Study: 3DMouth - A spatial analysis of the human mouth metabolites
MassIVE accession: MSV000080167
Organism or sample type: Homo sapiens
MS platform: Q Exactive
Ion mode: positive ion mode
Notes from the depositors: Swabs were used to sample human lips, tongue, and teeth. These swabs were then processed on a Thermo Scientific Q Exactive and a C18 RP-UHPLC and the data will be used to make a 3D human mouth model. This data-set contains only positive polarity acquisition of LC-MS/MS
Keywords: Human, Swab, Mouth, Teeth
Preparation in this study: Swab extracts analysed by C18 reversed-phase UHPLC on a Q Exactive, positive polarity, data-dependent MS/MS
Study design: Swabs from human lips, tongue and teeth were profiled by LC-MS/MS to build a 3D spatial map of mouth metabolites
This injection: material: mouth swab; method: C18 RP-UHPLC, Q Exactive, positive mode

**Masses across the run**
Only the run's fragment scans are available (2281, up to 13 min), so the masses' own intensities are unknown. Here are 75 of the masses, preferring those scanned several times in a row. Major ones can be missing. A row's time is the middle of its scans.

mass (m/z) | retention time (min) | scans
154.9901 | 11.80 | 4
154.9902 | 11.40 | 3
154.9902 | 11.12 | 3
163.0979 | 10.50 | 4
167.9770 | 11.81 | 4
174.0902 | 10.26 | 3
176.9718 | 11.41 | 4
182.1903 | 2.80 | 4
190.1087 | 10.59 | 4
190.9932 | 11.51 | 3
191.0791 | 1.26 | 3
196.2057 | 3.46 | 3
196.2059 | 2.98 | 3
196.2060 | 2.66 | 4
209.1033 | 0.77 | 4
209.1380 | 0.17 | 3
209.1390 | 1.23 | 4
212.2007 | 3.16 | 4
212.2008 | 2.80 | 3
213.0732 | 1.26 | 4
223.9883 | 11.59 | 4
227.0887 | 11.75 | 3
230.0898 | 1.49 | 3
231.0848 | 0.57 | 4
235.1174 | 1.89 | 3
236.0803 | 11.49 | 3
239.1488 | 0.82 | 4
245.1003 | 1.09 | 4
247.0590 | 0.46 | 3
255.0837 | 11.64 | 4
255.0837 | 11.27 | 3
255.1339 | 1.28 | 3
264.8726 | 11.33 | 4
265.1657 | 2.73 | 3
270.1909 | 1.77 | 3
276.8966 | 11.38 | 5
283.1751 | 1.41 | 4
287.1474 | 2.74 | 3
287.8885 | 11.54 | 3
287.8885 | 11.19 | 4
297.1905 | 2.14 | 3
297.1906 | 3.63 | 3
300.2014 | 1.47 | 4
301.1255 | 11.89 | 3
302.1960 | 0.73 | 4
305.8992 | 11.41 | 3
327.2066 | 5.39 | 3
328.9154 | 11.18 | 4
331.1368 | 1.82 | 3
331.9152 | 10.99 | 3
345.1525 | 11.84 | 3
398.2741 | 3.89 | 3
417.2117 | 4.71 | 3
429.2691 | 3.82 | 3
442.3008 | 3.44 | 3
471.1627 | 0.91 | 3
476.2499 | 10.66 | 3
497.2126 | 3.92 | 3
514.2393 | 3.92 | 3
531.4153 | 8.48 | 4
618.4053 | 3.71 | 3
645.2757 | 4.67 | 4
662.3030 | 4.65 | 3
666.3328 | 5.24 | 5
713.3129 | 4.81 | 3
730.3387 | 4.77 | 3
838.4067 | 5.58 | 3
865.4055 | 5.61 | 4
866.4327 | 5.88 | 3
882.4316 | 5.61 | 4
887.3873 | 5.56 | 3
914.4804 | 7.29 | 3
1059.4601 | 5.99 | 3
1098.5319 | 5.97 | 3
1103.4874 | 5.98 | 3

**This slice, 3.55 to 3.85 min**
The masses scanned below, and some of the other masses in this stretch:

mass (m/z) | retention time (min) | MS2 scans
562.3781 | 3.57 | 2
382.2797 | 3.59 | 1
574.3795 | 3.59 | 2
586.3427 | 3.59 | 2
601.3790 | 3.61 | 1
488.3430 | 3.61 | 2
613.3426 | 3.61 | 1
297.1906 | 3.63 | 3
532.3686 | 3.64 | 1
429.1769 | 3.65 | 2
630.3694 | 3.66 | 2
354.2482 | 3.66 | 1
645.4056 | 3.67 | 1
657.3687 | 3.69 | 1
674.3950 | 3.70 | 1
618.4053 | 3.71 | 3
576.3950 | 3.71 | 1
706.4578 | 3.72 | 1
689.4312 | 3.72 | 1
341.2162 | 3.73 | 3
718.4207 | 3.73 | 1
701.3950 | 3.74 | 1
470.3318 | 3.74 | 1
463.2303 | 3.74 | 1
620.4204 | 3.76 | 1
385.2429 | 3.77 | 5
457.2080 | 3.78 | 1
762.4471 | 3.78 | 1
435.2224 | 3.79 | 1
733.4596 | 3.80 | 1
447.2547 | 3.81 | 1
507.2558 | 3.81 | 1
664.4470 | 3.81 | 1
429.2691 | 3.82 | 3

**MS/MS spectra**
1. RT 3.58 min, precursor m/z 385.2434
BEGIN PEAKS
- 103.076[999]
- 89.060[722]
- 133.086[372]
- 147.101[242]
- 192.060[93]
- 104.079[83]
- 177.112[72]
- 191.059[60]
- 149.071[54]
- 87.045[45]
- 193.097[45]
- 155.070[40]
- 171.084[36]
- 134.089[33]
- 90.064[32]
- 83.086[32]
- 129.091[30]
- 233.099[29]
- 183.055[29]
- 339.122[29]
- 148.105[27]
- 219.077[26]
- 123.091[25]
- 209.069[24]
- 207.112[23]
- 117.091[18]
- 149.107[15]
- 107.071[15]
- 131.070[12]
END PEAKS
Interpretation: Tentatively COCCOCCOCCOCCOCCOCCOCCOCCO (C17H36O9, [M+H]+). (p = 0.52). Likely class: Organooxygen compounds.
Fragment ions:
  177.112: C8H17O4+
  147.101: C7H15O3+
  103.076: C5H11O2+
  89.060: C4H9O2+
  87.045: C4H7O2+
Chance of each structure for C17H36O9 [M+H]+:
  COCCOCCOCCOCCOCCOCCOCCOCCO 52%
  something else 48%

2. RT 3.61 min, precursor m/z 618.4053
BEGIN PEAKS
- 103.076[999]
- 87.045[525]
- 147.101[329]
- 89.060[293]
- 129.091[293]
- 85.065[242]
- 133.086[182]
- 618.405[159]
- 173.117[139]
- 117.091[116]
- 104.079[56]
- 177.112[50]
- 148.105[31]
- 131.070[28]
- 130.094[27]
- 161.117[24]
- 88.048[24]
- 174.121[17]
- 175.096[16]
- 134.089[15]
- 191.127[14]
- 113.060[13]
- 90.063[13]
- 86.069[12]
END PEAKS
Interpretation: Tentatively C=CCOCCOCCOCCOCCOCCOCCOCCOCCOCCOCCOCCOCCOC (C28H56O13, [M+NH4]+). (p = 0.58). Likely class: Organooxygen compounds.
Fragment ions:
  618.405: C28H60NO13+ (precursor)
  177.112: C8H17O4+
  173.117: C9H17O3+
  147.101: C7H15O3+
  129.091: C7H13O2+
  117.091: C6H13O2+
  103.076: C5H11O2+
  89.060: C4H9O2+
  87.045: C4H7O2+
  85.065: C5H9O+
Chance of each structure for C28H56O13 [M+NH4]+:
  C=CCOCCOCCOCCOCCOCCOCCOCCOCCOCCOCCOCCOCCOC 58%
  COCCOCCOCCOCCOCCOCCOCCOCCOCCOCCOCCOC1CCCCO1 5%
  C=COCCCOCCOCCOCCOCCOCCOCCOCCOCCOCCOCCOCCOC 3%
  something else 34%

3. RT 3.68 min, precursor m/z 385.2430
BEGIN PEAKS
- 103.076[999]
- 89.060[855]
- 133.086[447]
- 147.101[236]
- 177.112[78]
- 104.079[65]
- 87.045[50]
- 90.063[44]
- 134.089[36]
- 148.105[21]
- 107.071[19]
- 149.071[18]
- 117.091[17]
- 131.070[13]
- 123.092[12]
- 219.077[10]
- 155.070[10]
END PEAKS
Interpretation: Tentatively COCCOCCOCCOCCOCCOCCOCCOCCO (C17H36O9, [M+H]+). (p = 0.53). Likely class: Organooxygen compounds.
Fragment ions:
  177.112: C8H17O4+
  147.101: C7H15O3+
  103.076: C5H11O2+
  89.060: C4H9O2+
  87.045: C4H7O2+
Chance of each structure for C17H36O9 [M+H]+:
  COCCOCCOCCOCCOCCOCCOCCOCCO 53%
  something else 47%

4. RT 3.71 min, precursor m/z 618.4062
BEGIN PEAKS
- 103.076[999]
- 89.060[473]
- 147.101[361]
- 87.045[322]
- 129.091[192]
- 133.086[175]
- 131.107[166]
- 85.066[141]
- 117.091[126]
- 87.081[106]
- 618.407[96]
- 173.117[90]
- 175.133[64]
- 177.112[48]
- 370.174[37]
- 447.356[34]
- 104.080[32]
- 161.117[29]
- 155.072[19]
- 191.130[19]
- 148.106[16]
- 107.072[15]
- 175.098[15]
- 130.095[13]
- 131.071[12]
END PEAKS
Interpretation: Tentatively C=CCOCCOCCOCCOCCOCCOCCOCCOCCOCCOCCOCCOCCOC (C28H56O13, [M+NH4]+). (p = 0.57). Likely class: Organooxygen compounds.
Fragment ions:
  618.407: C28H60NO13+ (precursor)
  177.112: C8H17O4+
  175.133: C9H19O3+
  173.117: C9H17O3+
  147.101: C7H15O3+
  131.107: C7H15O2+
  129.091: C7H13O2+
  117.091: C6H13O2+
  103.076: C5H11O2+
  89.060: C4H9O2+
  87.081: C5H11O+
  87.045: C4H7O2+
  85.066: C5H9O+
Chance of each structure for C28H56O13 [M+NH4]+:
  C=CCOCCOCCOCCOCCOCCOCCOCCOCCOCCOCCOCCOCCOC 57%
  COCCOCCOCCOCCOCCOCCOCCOCCOCCOCCOCCOC1CCCCO1 5%
  C=COCCCOCCOCCOCCOCCOCCOCCOCCOCCOCCOCCOCCOC 3%
  something else 35%

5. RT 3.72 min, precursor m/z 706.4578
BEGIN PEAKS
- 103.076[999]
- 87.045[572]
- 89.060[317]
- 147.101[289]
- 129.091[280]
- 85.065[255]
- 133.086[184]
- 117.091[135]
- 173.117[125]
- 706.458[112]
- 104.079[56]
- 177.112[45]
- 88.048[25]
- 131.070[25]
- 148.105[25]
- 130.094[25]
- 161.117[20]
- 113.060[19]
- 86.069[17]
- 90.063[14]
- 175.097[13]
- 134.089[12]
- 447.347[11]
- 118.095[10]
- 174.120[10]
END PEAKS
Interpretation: Best ion formula, uncertain: C32H68NO15+. (p = 0.78).
Fragment ions:
  706.458: C32H68NO15+ (precursor)
  177.112: C8H17O4+
  173.117: C9H17O3+
  147.101: C7H15O3+
  129.091: C7H13O2+
  117.091: C6H13O2+
  103.076: C5H11O2+
  89.060: C4H9O2+
  87.045: C4H7O2+
  85.065: C5H9O+

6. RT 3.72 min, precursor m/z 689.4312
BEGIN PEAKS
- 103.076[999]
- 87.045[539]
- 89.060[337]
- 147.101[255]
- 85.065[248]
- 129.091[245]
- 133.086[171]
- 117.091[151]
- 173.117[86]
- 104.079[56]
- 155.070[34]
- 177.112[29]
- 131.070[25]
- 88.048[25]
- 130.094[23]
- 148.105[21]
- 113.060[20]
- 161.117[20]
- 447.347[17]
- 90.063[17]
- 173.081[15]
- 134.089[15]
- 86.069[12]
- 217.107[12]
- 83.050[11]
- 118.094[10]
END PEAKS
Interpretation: Best ion formula, uncertain: C32H65O15+. (p = 0.86).
Fragment ions:
  173.117: C9H17O3+
  147.101: C7H15O3+
  129.091: C7H13O2+
  117.091: C6H13O2+
  103.076: C5H11O2+
  89.060: C4H9O2+
  87.045: C4H7O2+
  85.065: C5H9O+

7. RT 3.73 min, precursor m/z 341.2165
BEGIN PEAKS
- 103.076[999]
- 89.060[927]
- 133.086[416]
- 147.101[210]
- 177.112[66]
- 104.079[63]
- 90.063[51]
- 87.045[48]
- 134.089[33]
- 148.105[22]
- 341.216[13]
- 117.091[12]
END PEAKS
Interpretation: [M+H]+ of C15H32O8; a weak lead is COCCOCCOCCOCCOCCOCCOCCO or something close to it. (p = 0.52). Likely class: Organooxygen compounds.
Fragment ions:
  341.216: C15H33O8+ (precursor)
  177.112: C8H17O4+
  147.101: C7H15O3+
  103.076: C5H11O2+
  89.060: C4H9O2+
  87.045: C4H7O2+
Chance of each structure for C15H32O8 [M+H]+:
  COCCOCCOCCOCCOCCOCCOCCO 50%
  something else 50%

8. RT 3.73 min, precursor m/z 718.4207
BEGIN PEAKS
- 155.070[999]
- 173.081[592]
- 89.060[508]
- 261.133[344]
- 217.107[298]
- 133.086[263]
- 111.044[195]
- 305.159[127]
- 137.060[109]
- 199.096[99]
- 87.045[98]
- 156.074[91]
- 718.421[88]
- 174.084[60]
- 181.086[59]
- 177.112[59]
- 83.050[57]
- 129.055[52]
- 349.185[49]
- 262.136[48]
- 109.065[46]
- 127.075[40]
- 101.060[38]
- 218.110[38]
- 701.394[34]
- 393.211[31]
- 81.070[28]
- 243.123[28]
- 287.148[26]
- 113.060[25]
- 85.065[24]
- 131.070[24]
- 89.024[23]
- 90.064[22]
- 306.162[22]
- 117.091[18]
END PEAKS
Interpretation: C32H64NO16+; most likely C32H60O16 as [M+NH4]+. No structure assigned. (p = 0.85).
Fragment ions:
  718.421: C32H64NO16+ (precursor)
  349.185: C16H29O8+
  305.159: C14H25O7+
  261.133: C12H21O6+
  217.107: C10H17O5+
  199.096: C10H15O4+
  181.086: C10H13O3+
  177.112: C8H17O4+
  173.081: C8H13O4+
  137.060: C8H9O2+
  129.055: C6H9O3+
  127.075: C7H11O2+
  111.044: C6H7O2+
  109.065: C7H9O+
  89.060: C4H9O2+
  87.045: C4H7O2+
  83.050: C5H7O+

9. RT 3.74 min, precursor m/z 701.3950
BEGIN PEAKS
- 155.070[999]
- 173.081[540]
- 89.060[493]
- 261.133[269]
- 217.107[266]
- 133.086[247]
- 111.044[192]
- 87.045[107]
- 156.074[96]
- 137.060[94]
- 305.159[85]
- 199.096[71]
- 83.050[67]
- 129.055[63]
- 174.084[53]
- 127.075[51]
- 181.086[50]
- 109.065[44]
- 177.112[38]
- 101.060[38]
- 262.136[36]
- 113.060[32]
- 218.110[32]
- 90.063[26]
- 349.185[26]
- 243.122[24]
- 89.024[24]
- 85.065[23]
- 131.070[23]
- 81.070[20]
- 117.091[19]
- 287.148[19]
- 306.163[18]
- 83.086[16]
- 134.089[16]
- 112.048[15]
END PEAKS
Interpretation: Comes out with scan 8, and together they fit one molecule, C32H60O16, as [M+NH4]+ there and [M+H]+ here. That would make the ion C32H61O16+.
Fragment ions:
  305.159: C14H25O7+
  261.133: C12H21O6+
  217.107: C10H17O5+
  199.096: C10H15O4+
  181.086: C10H13O3+
  173.081: C8H13O4+
  137.060: C8H9O2+
  129.055: C6H9O3+
  127.075: C7H11O2+
  111.044: C6H7O2+
  109.065: C7H9O+
  89.060: C4H9O2+
  87.045: C4H7O2+
  83.050: C5H7O+

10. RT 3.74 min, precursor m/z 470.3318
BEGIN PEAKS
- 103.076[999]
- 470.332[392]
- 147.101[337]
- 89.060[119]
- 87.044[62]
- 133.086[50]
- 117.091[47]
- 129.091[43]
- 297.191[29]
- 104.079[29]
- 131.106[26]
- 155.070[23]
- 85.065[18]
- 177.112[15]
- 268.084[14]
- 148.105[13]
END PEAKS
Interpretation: Best ion formula, uncertain: C22H48NO9+. This ion alone may not settle the call. (p = 0.81).
Fragment ions:
  470.332: C22H48NO9+ (precursor)
  147.101: C7H15O3+
  129.091: C7H13O2+
  117.091: C6H13O2+
  103.076: C5H11O2+
  89.060: C4H9O2+
  87.044: C4H7O2+

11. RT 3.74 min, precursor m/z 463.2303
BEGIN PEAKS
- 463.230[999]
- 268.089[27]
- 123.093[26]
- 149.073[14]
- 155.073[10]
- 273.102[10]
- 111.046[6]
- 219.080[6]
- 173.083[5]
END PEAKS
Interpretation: Best ion formula, uncertain: C20H40KO9+. This ion alone may not settle the call.

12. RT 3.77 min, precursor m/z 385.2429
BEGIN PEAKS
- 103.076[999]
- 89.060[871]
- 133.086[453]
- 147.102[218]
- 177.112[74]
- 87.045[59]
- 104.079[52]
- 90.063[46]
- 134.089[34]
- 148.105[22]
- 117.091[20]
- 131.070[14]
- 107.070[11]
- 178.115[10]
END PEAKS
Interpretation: Tentatively COCCOCCOCCOCCOCCOCCOCCOCCO (C17H36O9, [M+H]+). (p = 0.53). Likely class: Organooxygen compounds.
Fragment ions:
  177.112: C8H17O4+
  147.102: C7H15O3+
  103.076: C5H11O2+
  89.060: C4H9O2+
  87.045: C4H7O2+
Chance of each structure for C17H36O9 [M+H]+:
  COCCOCCOCCOCCOCCOCCOCCOCCO 53%
  something else 47%

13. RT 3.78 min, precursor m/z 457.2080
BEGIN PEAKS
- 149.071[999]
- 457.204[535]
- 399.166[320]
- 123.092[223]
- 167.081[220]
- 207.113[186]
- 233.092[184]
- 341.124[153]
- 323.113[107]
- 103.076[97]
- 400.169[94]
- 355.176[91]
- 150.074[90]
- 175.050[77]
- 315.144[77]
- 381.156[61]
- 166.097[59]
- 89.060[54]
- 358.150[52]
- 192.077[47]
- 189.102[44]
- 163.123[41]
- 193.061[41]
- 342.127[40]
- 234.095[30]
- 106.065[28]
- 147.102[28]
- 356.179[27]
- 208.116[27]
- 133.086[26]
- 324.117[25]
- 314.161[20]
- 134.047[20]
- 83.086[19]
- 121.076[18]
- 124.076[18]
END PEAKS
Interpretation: Best ion formula, uncertain: C20H34NaO10+. This ion alone may not settle the call.

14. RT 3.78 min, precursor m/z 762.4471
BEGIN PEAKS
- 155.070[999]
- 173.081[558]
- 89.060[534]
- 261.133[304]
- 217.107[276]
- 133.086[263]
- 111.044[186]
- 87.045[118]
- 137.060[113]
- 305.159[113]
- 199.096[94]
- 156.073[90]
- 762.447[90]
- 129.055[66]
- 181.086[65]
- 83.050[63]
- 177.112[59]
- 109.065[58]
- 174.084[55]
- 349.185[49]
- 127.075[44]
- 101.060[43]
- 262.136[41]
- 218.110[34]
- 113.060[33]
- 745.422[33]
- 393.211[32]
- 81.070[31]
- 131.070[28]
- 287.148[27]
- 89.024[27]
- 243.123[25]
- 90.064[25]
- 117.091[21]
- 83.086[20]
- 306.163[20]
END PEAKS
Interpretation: Fragments with one fitting formula: 89.060 C4H9O2+, 87.045 C4H7O2+. Often a marker: 89.060 (polyethylene glycol unit); isomers are possible. No formula scored well. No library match.

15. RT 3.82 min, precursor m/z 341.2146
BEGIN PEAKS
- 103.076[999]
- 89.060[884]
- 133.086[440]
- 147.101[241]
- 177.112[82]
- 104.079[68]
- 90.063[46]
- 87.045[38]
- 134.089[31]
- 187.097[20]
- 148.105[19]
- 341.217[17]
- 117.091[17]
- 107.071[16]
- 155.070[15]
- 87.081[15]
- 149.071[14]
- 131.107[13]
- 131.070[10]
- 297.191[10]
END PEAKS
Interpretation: [M+H]+ of C15H32O8; a weak lead is COCCOCCOCCOCCOCCOCCOCCO or something close to it. (p = 0.52). Likely class: Organooxygen compounds.
Fragment ions:
  341.217: C15H33O8+ (precursor)
  177.112: C8H17O4+
  147.101: C7H15O3+
  103.076: C5H11O2+
  89.060: C4H9O2+
Chance of each structure for C15H32O8 [M+H]+:
  COCCOCCOCCOCCOCCOCCOCCO 50%
  something else 50%

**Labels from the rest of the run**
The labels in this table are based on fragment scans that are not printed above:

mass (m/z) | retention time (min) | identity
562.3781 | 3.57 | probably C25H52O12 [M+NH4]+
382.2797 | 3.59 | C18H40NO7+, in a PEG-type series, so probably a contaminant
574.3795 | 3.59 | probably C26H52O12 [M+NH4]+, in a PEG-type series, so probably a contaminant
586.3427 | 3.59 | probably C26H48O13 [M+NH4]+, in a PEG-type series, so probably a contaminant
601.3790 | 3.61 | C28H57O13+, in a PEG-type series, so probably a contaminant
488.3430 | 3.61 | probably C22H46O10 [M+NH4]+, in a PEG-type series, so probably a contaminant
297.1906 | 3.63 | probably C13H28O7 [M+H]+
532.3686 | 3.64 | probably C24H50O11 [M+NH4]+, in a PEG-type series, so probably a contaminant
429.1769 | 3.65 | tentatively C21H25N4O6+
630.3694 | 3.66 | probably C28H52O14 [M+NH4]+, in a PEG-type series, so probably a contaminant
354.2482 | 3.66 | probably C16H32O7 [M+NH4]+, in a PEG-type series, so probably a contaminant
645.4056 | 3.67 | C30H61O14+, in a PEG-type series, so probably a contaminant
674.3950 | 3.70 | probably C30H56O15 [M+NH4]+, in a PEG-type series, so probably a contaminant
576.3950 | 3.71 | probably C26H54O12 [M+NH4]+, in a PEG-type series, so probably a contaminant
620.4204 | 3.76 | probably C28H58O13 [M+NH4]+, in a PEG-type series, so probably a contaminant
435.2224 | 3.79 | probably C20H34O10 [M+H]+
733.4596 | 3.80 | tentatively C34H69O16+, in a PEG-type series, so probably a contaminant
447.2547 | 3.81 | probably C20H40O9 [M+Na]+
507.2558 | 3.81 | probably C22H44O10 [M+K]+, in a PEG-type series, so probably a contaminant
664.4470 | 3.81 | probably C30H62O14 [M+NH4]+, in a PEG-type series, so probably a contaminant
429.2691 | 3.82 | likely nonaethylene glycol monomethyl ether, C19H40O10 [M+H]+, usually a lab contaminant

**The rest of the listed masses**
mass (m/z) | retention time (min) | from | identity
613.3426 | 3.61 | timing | probably [M+H]+ of the molecule that gives 630.3694 (C28H52O14), in a PEG-type series, so probably a contaminant
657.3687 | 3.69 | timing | probably [M+H]+ of the molecule that gives 674.3950 (C30H56O15), in a PEG-type series, so probably a contaminant
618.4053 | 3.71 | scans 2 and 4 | tentatively C=CCOCCOCCOCCOCCOCCOCCOCCOCCOCCOCCOCCOCCOC, C28H56O13 [M+NH4]+, usually a lab contaminant
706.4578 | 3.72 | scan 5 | tentatively C32H68NO15+, in a PEG-type series, so probably a contaminant
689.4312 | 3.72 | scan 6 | tentatively C32H65O15+, in a PEG-type series, so probably a contaminant
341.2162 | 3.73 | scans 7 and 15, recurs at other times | tentatively COCCOCCOCCOCCOCCOCCOCCO or an isomer, C15H32O8 [M+H]+, usually a lab contaminant (perhaps background, or a peak's tail)
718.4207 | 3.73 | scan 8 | probably C32H60O16 [M+NH4]+, in a PEG-type series, so probably a contaminant
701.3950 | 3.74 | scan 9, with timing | probably [M+H]+ of the molecule that gives 718.4207 (C32H60O16), in a PEG-type series, so probably a contaminant
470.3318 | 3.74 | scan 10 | tentatively C22H48NO9+, in a PEG-type series, so probably a contaminant
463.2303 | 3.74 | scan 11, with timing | probably [M+K]+ of the molecule that gives 447.2547 (C20H40O9)
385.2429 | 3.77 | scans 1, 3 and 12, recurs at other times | tentatively COCCOCCOCCOCCOCCOCCOCCOCCO, C17H36O9 [M+H]+, usually a lab contaminant (perhaps background, or a peak's tail)
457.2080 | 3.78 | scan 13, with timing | probably [M+Na]+ of the molecule that gives 435.2224 (C20H34O10)
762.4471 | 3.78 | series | likely an ethoxylated polymer, one of a series with steps of C2H4O

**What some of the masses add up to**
- At 3.66 min, 2 masses probably come from one molecule, C28H52O14, in a PEG-type series, so probably a contaminant: 630.3694 [M+NH4]+ and 613.3426 [M+H]+.
- At 3.70 min, 2 masses probably come from one molecule, C30H56O15, in a PEG-type series, so probably a contaminant: 674.3950 [M+NH4]+ and 657.3687 [M+H]+.
- At 3.73 min, 2 masses probably come from one molecule, C32H60O16, in a PEG-type series, so probably a contaminant: 718.4207 [M+NH4]+ and 701.3950 [M+H]+.
- At 3.79 min, 2 masses probably come from one molecule, C20H34O10: 435.2224 [M+H]+ and 457.2080 [M+Na]+.
- At 3.81 min, 2 masses probably come from one molecule, C20H40O9: 447.2547 [M+Na]+ and 463.2303 [M+K]+.